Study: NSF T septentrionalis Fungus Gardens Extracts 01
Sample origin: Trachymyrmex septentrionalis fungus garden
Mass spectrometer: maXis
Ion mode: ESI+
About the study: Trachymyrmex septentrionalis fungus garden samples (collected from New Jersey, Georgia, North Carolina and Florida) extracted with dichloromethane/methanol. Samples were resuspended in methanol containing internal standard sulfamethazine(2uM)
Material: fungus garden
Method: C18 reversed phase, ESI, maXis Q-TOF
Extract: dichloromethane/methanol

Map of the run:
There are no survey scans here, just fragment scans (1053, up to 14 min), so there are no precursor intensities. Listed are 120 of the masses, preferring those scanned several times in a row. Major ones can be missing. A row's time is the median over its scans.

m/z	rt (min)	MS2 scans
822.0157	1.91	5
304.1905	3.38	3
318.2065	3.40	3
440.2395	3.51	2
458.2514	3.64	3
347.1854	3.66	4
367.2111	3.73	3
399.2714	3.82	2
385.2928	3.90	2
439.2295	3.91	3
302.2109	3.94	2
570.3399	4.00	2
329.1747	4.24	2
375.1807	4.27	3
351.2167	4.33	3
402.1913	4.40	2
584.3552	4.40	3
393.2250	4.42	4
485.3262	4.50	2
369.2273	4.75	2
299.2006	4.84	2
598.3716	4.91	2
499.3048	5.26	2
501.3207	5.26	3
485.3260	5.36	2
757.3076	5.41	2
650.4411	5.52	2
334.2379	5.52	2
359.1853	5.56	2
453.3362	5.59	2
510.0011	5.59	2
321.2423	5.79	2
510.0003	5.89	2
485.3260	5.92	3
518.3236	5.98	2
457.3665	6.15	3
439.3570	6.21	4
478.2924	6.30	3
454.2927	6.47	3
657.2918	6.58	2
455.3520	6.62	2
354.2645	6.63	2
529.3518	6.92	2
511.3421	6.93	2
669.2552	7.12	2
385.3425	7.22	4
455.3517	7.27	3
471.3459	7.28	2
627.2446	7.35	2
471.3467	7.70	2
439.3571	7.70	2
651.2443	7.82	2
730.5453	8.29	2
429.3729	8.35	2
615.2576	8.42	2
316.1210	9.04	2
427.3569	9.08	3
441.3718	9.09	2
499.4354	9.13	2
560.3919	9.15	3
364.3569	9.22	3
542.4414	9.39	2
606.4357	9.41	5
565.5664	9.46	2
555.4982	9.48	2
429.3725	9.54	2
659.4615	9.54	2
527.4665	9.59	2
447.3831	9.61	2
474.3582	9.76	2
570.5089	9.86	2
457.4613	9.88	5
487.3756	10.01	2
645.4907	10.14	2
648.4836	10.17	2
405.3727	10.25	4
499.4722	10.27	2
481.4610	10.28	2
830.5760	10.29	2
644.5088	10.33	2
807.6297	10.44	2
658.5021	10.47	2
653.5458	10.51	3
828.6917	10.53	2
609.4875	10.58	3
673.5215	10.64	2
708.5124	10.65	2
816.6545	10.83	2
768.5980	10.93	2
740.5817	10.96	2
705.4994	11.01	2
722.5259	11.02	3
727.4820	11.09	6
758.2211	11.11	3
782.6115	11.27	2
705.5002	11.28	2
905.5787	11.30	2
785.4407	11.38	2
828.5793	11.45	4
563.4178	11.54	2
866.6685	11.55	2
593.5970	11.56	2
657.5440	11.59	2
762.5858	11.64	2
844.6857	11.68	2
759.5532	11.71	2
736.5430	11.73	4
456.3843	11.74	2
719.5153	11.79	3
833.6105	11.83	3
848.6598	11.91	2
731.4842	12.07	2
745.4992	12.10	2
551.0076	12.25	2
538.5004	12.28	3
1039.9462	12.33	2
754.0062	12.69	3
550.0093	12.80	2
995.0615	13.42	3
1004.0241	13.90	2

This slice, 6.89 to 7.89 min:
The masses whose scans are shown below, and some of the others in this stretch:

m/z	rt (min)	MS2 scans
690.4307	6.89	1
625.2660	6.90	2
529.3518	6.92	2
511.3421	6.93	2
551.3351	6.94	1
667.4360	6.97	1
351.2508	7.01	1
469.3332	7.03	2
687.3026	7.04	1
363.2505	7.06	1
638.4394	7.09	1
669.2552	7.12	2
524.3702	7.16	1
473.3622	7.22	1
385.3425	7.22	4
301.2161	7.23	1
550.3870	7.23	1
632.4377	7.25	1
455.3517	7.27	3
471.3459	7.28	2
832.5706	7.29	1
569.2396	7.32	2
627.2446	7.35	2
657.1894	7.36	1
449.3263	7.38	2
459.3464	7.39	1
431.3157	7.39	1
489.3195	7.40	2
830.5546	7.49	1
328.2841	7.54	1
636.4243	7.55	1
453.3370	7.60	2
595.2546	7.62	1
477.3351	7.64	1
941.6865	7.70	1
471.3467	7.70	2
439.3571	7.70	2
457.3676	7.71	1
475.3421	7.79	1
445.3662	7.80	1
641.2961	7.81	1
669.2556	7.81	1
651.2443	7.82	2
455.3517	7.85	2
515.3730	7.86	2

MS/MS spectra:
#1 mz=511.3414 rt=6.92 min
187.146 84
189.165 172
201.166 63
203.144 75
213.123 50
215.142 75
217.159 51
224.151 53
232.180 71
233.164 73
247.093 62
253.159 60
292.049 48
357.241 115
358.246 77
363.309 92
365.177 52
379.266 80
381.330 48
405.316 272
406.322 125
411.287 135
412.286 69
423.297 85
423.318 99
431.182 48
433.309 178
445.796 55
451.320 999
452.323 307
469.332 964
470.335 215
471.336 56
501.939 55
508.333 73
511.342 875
Composition C32H47O5+; not identified further.
Peak assignments: m/z 215.142 C15H19O+; m/z 217.159 C15H21O+; m/z 253.159 C18H21O+; m/z 357.241 C23H33O3+; m/z 405.316 C29H41O+; m/z 433.309 C30H41O2+; m/z 451.320 C30H43O3+; m/z 469.332 C30H45O4+; m/z 511.342 C32H47O5+ (precursor)

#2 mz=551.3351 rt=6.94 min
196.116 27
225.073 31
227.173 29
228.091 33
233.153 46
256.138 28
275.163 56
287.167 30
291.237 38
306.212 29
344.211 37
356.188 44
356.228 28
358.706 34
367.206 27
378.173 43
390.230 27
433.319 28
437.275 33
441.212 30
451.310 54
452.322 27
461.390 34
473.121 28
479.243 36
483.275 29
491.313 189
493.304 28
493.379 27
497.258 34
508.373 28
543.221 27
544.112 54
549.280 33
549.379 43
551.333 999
Tentative composition C32H48NaO6+. A better scan would help confirm this.

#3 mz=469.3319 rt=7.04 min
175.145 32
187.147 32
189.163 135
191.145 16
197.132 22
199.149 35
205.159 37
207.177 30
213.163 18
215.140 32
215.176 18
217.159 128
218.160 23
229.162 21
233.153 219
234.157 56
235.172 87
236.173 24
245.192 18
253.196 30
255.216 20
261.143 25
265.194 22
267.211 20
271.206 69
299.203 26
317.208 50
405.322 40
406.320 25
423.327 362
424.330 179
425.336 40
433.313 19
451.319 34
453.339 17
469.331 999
Composition C30H45O4+; not identified further.
Peak assignments: m/z 187.147 C14H19+; m/z 189.163 C14H21+; m/z 197.132 C15H17+; m/z 205.159 C14H21O+; m/z 213.163 C16H21+; m/z 217.159 C15H21O+; m/z 233.153 C15H21O2+; m/z 253.196 C19H25+; m/z 267.211 C20H27+; m/z 271.206 C19H27O+; m/z 423.327 C29H43O2+; m/z 451.319 C30H43O3+; m/z 469.331 C30H45O4+ (precursor)

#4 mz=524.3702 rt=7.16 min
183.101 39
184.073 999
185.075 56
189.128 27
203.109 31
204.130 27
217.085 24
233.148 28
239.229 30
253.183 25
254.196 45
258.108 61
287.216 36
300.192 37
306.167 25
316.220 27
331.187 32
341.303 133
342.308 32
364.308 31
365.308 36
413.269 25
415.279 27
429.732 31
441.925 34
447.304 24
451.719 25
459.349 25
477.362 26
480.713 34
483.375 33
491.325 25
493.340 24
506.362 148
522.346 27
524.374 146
Composition C26H55NO7P+; not identified further. Class: Glycerophospholipids.
Peak assignments: m/z 184.073 C5H15NO4P+; m/z 341.303 C21H41O3+; m/z 506.362 C26H53NO6P+; m/z 524.374 C26H55NO7P+ (precursor)

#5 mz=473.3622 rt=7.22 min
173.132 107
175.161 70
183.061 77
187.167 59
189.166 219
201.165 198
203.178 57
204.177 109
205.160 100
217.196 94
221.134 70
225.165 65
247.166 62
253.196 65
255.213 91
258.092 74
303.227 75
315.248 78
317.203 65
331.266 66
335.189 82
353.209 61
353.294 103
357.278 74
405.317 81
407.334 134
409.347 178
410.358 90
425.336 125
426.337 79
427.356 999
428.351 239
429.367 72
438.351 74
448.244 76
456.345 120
Composition C30H49O4+; not identified further. Class: Prenol lipids.
Chance of each structure for C30H48O4 [M+H]+: Corosolic acid, CC1CCC2(C(=O)O)CCC3(C)C(=CCC4C5(C)CC(O)C(O)C(C)(C)C5CCC43C)C2C1C, p=0.05; Maslinic acid, CC1(C)CCC2(C(=O)O)CCC3(C)C(=CCC4C5(C)CC(O)C(O)C(C)(C)C5CCC43C)C2C1, p=0.05; alphitolic acid, C=C(C)C1CCC2(C(=O)O)CCC3(C)C(CCC4C5(C)CC(O)C(O)C(C)(C)C5CCC43C)C12, p=0.05; something else, p=0.85
Peak assignments: m/z 173.132 C13H17+; m/z 217.196 C16H25+; m/z 357.278 C24H37O2+; m/z 405.317 C29H41O+; m/z 409.347 C29H45O+; m/z 427.356 C29H47O2+

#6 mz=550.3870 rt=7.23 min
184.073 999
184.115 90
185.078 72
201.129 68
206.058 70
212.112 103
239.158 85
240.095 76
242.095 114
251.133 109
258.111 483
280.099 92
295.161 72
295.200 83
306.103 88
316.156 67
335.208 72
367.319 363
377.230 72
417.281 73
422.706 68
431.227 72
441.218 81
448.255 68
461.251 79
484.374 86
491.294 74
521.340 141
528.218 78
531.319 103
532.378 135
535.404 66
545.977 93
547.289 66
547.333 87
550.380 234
Likely formula C28H56NO7P ([M+H]+, ion C28H57NO7P+). Class: Glycerophospholipids.
Peak assignments: m/z 184.073 C5H15NO4P+; m/z 206.058 C7H13NO4P+; m/z 242.095 C11H17NO3P+; m/z 258.111 C8H21NO6P+; m/z 367.319 C23H43O3+; m/z 484.374 C24H55NO6P+; m/z 532.378 C28H55NO6P+; m/z 550.380 C28H57NO7P+ (precursor)

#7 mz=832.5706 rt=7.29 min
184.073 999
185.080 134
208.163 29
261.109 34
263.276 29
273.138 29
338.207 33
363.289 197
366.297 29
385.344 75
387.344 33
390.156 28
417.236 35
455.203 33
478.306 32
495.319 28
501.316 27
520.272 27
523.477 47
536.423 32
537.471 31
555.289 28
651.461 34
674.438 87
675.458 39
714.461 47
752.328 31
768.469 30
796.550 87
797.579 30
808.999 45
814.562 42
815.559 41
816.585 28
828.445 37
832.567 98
Tentative composition C44H83NO11P+.
Chance of each structure for C44H82NO11P [M+H]+: p-isopgf2-pc, CCCCCCCCCCCCCCCC(=O)OCC(COP(=O)([O-])OCC[N+](C)(C)C)OC(=O)CCCC=CCC1C(O)CC(O)C1C=CC(O)CCCCC, p=0.14; something else, p=0.86
Peak assignments: m/z 184.073 C5H15NO4P+; m/z 185.080 C9H13O4+; m/z 363.289 C23H39O3+; m/z 674.438 C35H65NO9P+; m/z 796.550 C44H79NO9P+; m/z 814.562 C44H81NO10P+; m/z 832.567 C44H83NO11P+ (precursor)

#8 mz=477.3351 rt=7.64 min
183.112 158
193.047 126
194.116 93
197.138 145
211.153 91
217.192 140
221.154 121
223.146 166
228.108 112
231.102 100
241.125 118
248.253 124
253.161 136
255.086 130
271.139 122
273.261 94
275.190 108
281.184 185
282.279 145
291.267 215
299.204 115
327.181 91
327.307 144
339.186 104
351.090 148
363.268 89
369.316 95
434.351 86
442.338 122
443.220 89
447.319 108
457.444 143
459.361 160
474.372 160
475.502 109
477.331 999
Tentative composition C30H46NaO3+. This ion alone may not settle the call. Much of the strong signal is not assigned to this ion.

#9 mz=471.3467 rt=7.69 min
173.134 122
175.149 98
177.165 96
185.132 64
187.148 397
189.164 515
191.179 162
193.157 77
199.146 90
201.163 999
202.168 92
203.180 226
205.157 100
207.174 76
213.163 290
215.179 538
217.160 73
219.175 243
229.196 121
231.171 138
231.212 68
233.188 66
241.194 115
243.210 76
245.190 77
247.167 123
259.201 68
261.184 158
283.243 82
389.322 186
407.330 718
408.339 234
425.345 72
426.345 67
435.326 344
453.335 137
Likely formula C30H46O4 ([M+H]+, ion C30H47O4+).
Peak assignments: m/z 175.149 C13H19+; m/z 185.132 C14H17+; m/z 187.148 C14H19+; m/z 189.164 C14H21+; m/z 191.179 C14H23+; m/z 201.163 C15H21+; m/z 203.180 C15H23+; m/z 207.174 C14H23O+; m/z 213.163 C16H21+; m/z 215.179 C16H23+; m/z 219.175 C15H23O+; m/z 241.194 C18H25+; m/z 243.210 C18H27+; m/z 245.190 C17H25O+; m/z 261.184 C17H25O2+; m/z 283.243 C21H31+; m/z 407.330 C29H43O+; m/z 408.339 C29H44O+•; m/z 435.326 C30H43O2+; m/z 453.335 C30H45O3+

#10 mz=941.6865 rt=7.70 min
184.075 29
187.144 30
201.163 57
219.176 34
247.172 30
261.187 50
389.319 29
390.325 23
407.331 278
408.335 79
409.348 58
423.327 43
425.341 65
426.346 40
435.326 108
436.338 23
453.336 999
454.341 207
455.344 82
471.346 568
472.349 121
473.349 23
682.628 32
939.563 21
Appears at about the same time as scan 9, and the two masses fit one molecule, C30H46O4, as [M+H]+ there and [2M+H]+ here. So this ion is probably C60H93O8+.
Peak assignments: m/z 201.163 C15H21+; m/z 407.331 C29H43O+; m/z 409.348 C29H45O+; m/z 423.327 C29H43O2+; m/z 425.341 C29H45O2+; m/z 435.326 C30H43O2+; m/z 453.336 C30H45O3+; m/z 471.346 C30H47O4+

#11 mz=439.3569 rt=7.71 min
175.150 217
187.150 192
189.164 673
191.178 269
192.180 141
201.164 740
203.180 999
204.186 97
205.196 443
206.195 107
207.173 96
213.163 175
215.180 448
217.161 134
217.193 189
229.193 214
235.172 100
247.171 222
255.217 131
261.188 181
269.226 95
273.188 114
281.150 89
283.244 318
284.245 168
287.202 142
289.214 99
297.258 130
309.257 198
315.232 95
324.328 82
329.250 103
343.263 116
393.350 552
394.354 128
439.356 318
Composition C30H47O2+; not identified further. A better scan would help confirm this.
Peak assignments: m/z 189.164 C14H21+; m/z 201.164 C15H21+; m/z 203.180 C15H23+; m/z 213.163 C16H21+; m/z 215.180 C16H23+; m/z 269.226 C20H29+; m/z 297.258 C22H33+; m/z 309.257 C23H33+; m/z 315.232 C21H31O2+; m/z 343.263 C23H35O2+; m/z 393.350 C29H45+; m/z 439.356 C30H47O2+ (precursor)

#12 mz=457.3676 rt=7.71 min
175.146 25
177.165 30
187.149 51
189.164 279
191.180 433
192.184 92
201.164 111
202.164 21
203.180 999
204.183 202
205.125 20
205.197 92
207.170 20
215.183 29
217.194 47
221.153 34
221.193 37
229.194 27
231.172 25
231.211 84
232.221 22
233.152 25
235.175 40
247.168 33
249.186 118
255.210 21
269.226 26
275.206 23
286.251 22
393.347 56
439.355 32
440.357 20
Tentatively Oleanolic acid, CC1(C)CCC2(C(=O)O)CCC3(C)C(=CCC4C5(C)CCC(O)C(C)(C)C5CCC43C)C2C1 or a related isomer (C30H48O3, [M+H]+). Class: Prenol lipids.
Chance of each structure for C30H48O3 [M+H]+: Oleanolic acid, CC1(C)CCC2(C(=O)O)CCC3(C)C(=CCC4C5(C)CCC(O)C(C)(C)C5CCC43C)C2C1, p=0.23; Katonic acid, CC1(C(=O)O)CCC2(C)CCC3(C)C(=CCC4C5(C)CCC(O)C(C)(C)C5CCC43C)C2C1, p=0.16; Ursolic acid, CC1CCC2(C(=O)O)CCC3(C)C(=CCC4C5(C)CCC(O)C(C)(C)C5CCC43C)C2C1C, p=0.08; Oleanolic Acid (Caryophyllin), CC1(C)CC(C(=O)O)C2CCC3(C)C(=CCC4C5(C)CCC(O)C(C)(C)C5CCC43C)C2C1, p=0.08; 28-oxoallobetulin, CC1(C)CCC23CCC4(C)C(CCC5C6(C)CCC(O)C(C)(C)C6CCC54C)C2C1OC3=O, p=0.07; something else, p=0.38
Peak assignments: m/z 189.164 C14H21+; m/z 191.180 C14H23+; m/z 201.164 C15H21+; m/z 203.180 C15H23+; m/z 231.211 C17H27+

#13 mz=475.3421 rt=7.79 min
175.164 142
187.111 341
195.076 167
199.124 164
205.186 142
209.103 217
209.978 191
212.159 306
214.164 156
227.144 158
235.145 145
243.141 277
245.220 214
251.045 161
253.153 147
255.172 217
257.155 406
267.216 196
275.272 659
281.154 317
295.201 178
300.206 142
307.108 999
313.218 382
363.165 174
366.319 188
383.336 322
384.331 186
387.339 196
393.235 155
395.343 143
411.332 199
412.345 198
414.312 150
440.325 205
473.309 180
Tentative composition C29H47O5+. A better scan would help confirm this. Much of the strong signal is not assigned to this ion.

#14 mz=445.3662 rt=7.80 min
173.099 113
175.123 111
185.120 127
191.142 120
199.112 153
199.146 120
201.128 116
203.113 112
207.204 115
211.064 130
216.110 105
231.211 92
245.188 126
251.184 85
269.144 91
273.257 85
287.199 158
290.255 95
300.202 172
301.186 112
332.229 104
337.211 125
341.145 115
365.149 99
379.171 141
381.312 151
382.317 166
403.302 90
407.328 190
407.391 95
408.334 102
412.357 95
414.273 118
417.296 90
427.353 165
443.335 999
Tentative composition C29H49O3+. A better scan would help confirm this. Much of the strong signal is not assigned to this ion.

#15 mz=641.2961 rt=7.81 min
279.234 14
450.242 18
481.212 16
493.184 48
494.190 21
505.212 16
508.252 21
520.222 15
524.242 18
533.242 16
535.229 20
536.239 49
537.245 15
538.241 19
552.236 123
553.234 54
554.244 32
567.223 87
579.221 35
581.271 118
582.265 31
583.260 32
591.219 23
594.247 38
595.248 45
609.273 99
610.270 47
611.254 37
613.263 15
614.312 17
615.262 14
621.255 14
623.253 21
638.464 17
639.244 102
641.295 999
Tentative composition C36H41N4O7+.

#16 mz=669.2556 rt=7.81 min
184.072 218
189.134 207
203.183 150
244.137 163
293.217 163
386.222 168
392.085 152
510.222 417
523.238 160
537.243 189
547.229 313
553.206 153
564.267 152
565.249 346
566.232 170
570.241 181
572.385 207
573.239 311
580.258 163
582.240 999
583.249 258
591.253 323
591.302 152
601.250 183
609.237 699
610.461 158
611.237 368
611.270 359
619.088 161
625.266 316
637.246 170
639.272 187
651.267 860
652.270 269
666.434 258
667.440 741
Tentative composition C36H37N4O9+. A better scan would help confirm this.

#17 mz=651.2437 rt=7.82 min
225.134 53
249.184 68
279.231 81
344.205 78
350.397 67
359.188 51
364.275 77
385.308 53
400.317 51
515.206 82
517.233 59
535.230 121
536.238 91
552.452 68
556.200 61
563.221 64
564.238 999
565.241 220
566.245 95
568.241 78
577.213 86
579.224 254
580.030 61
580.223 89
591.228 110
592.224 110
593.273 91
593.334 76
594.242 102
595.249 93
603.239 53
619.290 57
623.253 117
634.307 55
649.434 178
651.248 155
Tentative composition C36H35N4O8+. A better scan would help confirm this.
Peak assignments: m/z 249.184 C16H25O2+; m/z 564.238 C35H34NO6+; m/z 568.241 C33H34N3O6+; m/z 579.224 C33H31N4O6+; m/z 651.248 C36H35N4O8+ (precursor)

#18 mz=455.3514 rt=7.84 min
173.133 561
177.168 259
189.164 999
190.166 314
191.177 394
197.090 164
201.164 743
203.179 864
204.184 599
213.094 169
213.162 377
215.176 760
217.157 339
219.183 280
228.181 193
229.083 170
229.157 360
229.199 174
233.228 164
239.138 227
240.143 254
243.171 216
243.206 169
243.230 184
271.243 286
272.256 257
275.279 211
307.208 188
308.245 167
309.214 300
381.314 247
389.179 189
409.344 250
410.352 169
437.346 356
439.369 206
Composition C30H47O3+; not identified further. Much of the strong signal is not assigned to this ion.

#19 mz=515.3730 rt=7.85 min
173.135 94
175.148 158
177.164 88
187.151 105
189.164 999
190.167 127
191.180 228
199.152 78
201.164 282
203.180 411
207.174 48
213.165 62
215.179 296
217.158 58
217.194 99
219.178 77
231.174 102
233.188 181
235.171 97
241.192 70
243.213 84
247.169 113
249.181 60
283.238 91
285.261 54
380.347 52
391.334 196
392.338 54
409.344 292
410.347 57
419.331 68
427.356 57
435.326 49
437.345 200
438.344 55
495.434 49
Likely formula C32H50O5 ([M+H]+, ion C32H51O5+). Class: Prenol lipids.
Peak assignments: m/z 175.148 C13H19+; m/z 177.164 C13H21+; m/z 189.164 C14H21+; m/z 191.180 C14H23+; m/z 201.164 C15H21+; m/z 207.174 C14H23O+; m/z 213.165 C16H21+; m/z 215.179 C16H23+; m/z 217.158 C15H21O+; m/z 217.194 C16H25+; m/z 231.174 C16H23O+; m/z 247.169 C16H23O2+; m/z 409.344 C29H45O+; m/z 419.331 C30H43O+; m/z 427.356 C29H47O2+; m/z 435.326 C30H43O2+

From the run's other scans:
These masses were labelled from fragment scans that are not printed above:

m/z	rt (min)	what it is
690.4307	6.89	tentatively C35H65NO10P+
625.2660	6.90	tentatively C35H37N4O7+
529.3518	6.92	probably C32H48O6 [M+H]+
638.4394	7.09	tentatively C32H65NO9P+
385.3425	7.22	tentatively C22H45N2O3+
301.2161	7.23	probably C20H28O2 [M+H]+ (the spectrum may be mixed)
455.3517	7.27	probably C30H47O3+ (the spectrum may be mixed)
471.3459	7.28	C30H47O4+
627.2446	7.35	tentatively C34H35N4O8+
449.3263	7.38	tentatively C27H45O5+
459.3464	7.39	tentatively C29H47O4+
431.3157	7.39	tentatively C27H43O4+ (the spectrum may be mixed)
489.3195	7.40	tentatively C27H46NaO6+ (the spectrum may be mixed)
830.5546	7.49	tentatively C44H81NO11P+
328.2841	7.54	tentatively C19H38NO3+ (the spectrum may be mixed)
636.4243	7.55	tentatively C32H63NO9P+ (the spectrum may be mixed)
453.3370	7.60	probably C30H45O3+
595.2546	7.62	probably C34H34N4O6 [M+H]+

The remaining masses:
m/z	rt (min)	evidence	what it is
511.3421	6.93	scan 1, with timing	probably [M+H-H2O]+ of the molecule that gives 529.3518 (C32H48O6)
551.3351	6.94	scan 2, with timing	probably [M+Na]+ of the molecule that gives 529.3518 (C32H48O6)
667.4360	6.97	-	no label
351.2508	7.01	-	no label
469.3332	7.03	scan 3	C30H45O4+
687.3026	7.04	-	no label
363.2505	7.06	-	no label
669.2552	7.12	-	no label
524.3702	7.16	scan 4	C26H55NO7P+
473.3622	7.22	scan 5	C30H49O4+
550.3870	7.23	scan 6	probably C28H56NO7P [M+H]+
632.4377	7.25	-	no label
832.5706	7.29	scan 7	tentatively C44H83NO11P+
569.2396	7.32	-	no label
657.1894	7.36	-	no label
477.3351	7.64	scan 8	tentatively C30H46NaO3+ (the spectrum may be mixed)
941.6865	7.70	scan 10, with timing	probably [2M+H]+ of the molecule that gives 471.3467 (C30H46O4)
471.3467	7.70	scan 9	probably C30H46O4 [M+H]+
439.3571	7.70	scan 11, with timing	probably [M+H-H2O]+ of the molecule that gives 457.3676 (tentatively Oleanolic acid or an isomer)
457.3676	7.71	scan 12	tentatively Oleanolic acid or an isomer, C30H48O3 [M+H]+
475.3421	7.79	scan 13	tentatively C29H47O5+ (the spectrum may be mixed)
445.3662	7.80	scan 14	tentatively C29H49O3+ (the spectrum may be mixed)
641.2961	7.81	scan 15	tentatively C36H41N4O7+
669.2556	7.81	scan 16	tentatively C36H37N4O9+
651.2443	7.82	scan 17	tentatively C36H35N4O8+
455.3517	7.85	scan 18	probably C30H47O3+ (the spectrum may be mixed)
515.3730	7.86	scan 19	probably C32H50O5 [M+H]+

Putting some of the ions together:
- At 6.92 min, 3 masses probably come from one molecule, C32H48O6: 529.3518 [M+H]+, 551.3351 [M+Na]+ and 511.3421 [M+H-H2O]+.
- At 7.70 min, 2 masses probably come from one molecule, C30H46O4: 471.3467 [M+H]+ and 941.6865 [2M+H]+.
- At 7.71 min, 2 masses probably come from one molecule, tentatively Oleanolic acid or an isomer (C30H48O3): 457.3676 [M+H]+ and 439.3571 [M+H-H2O]+.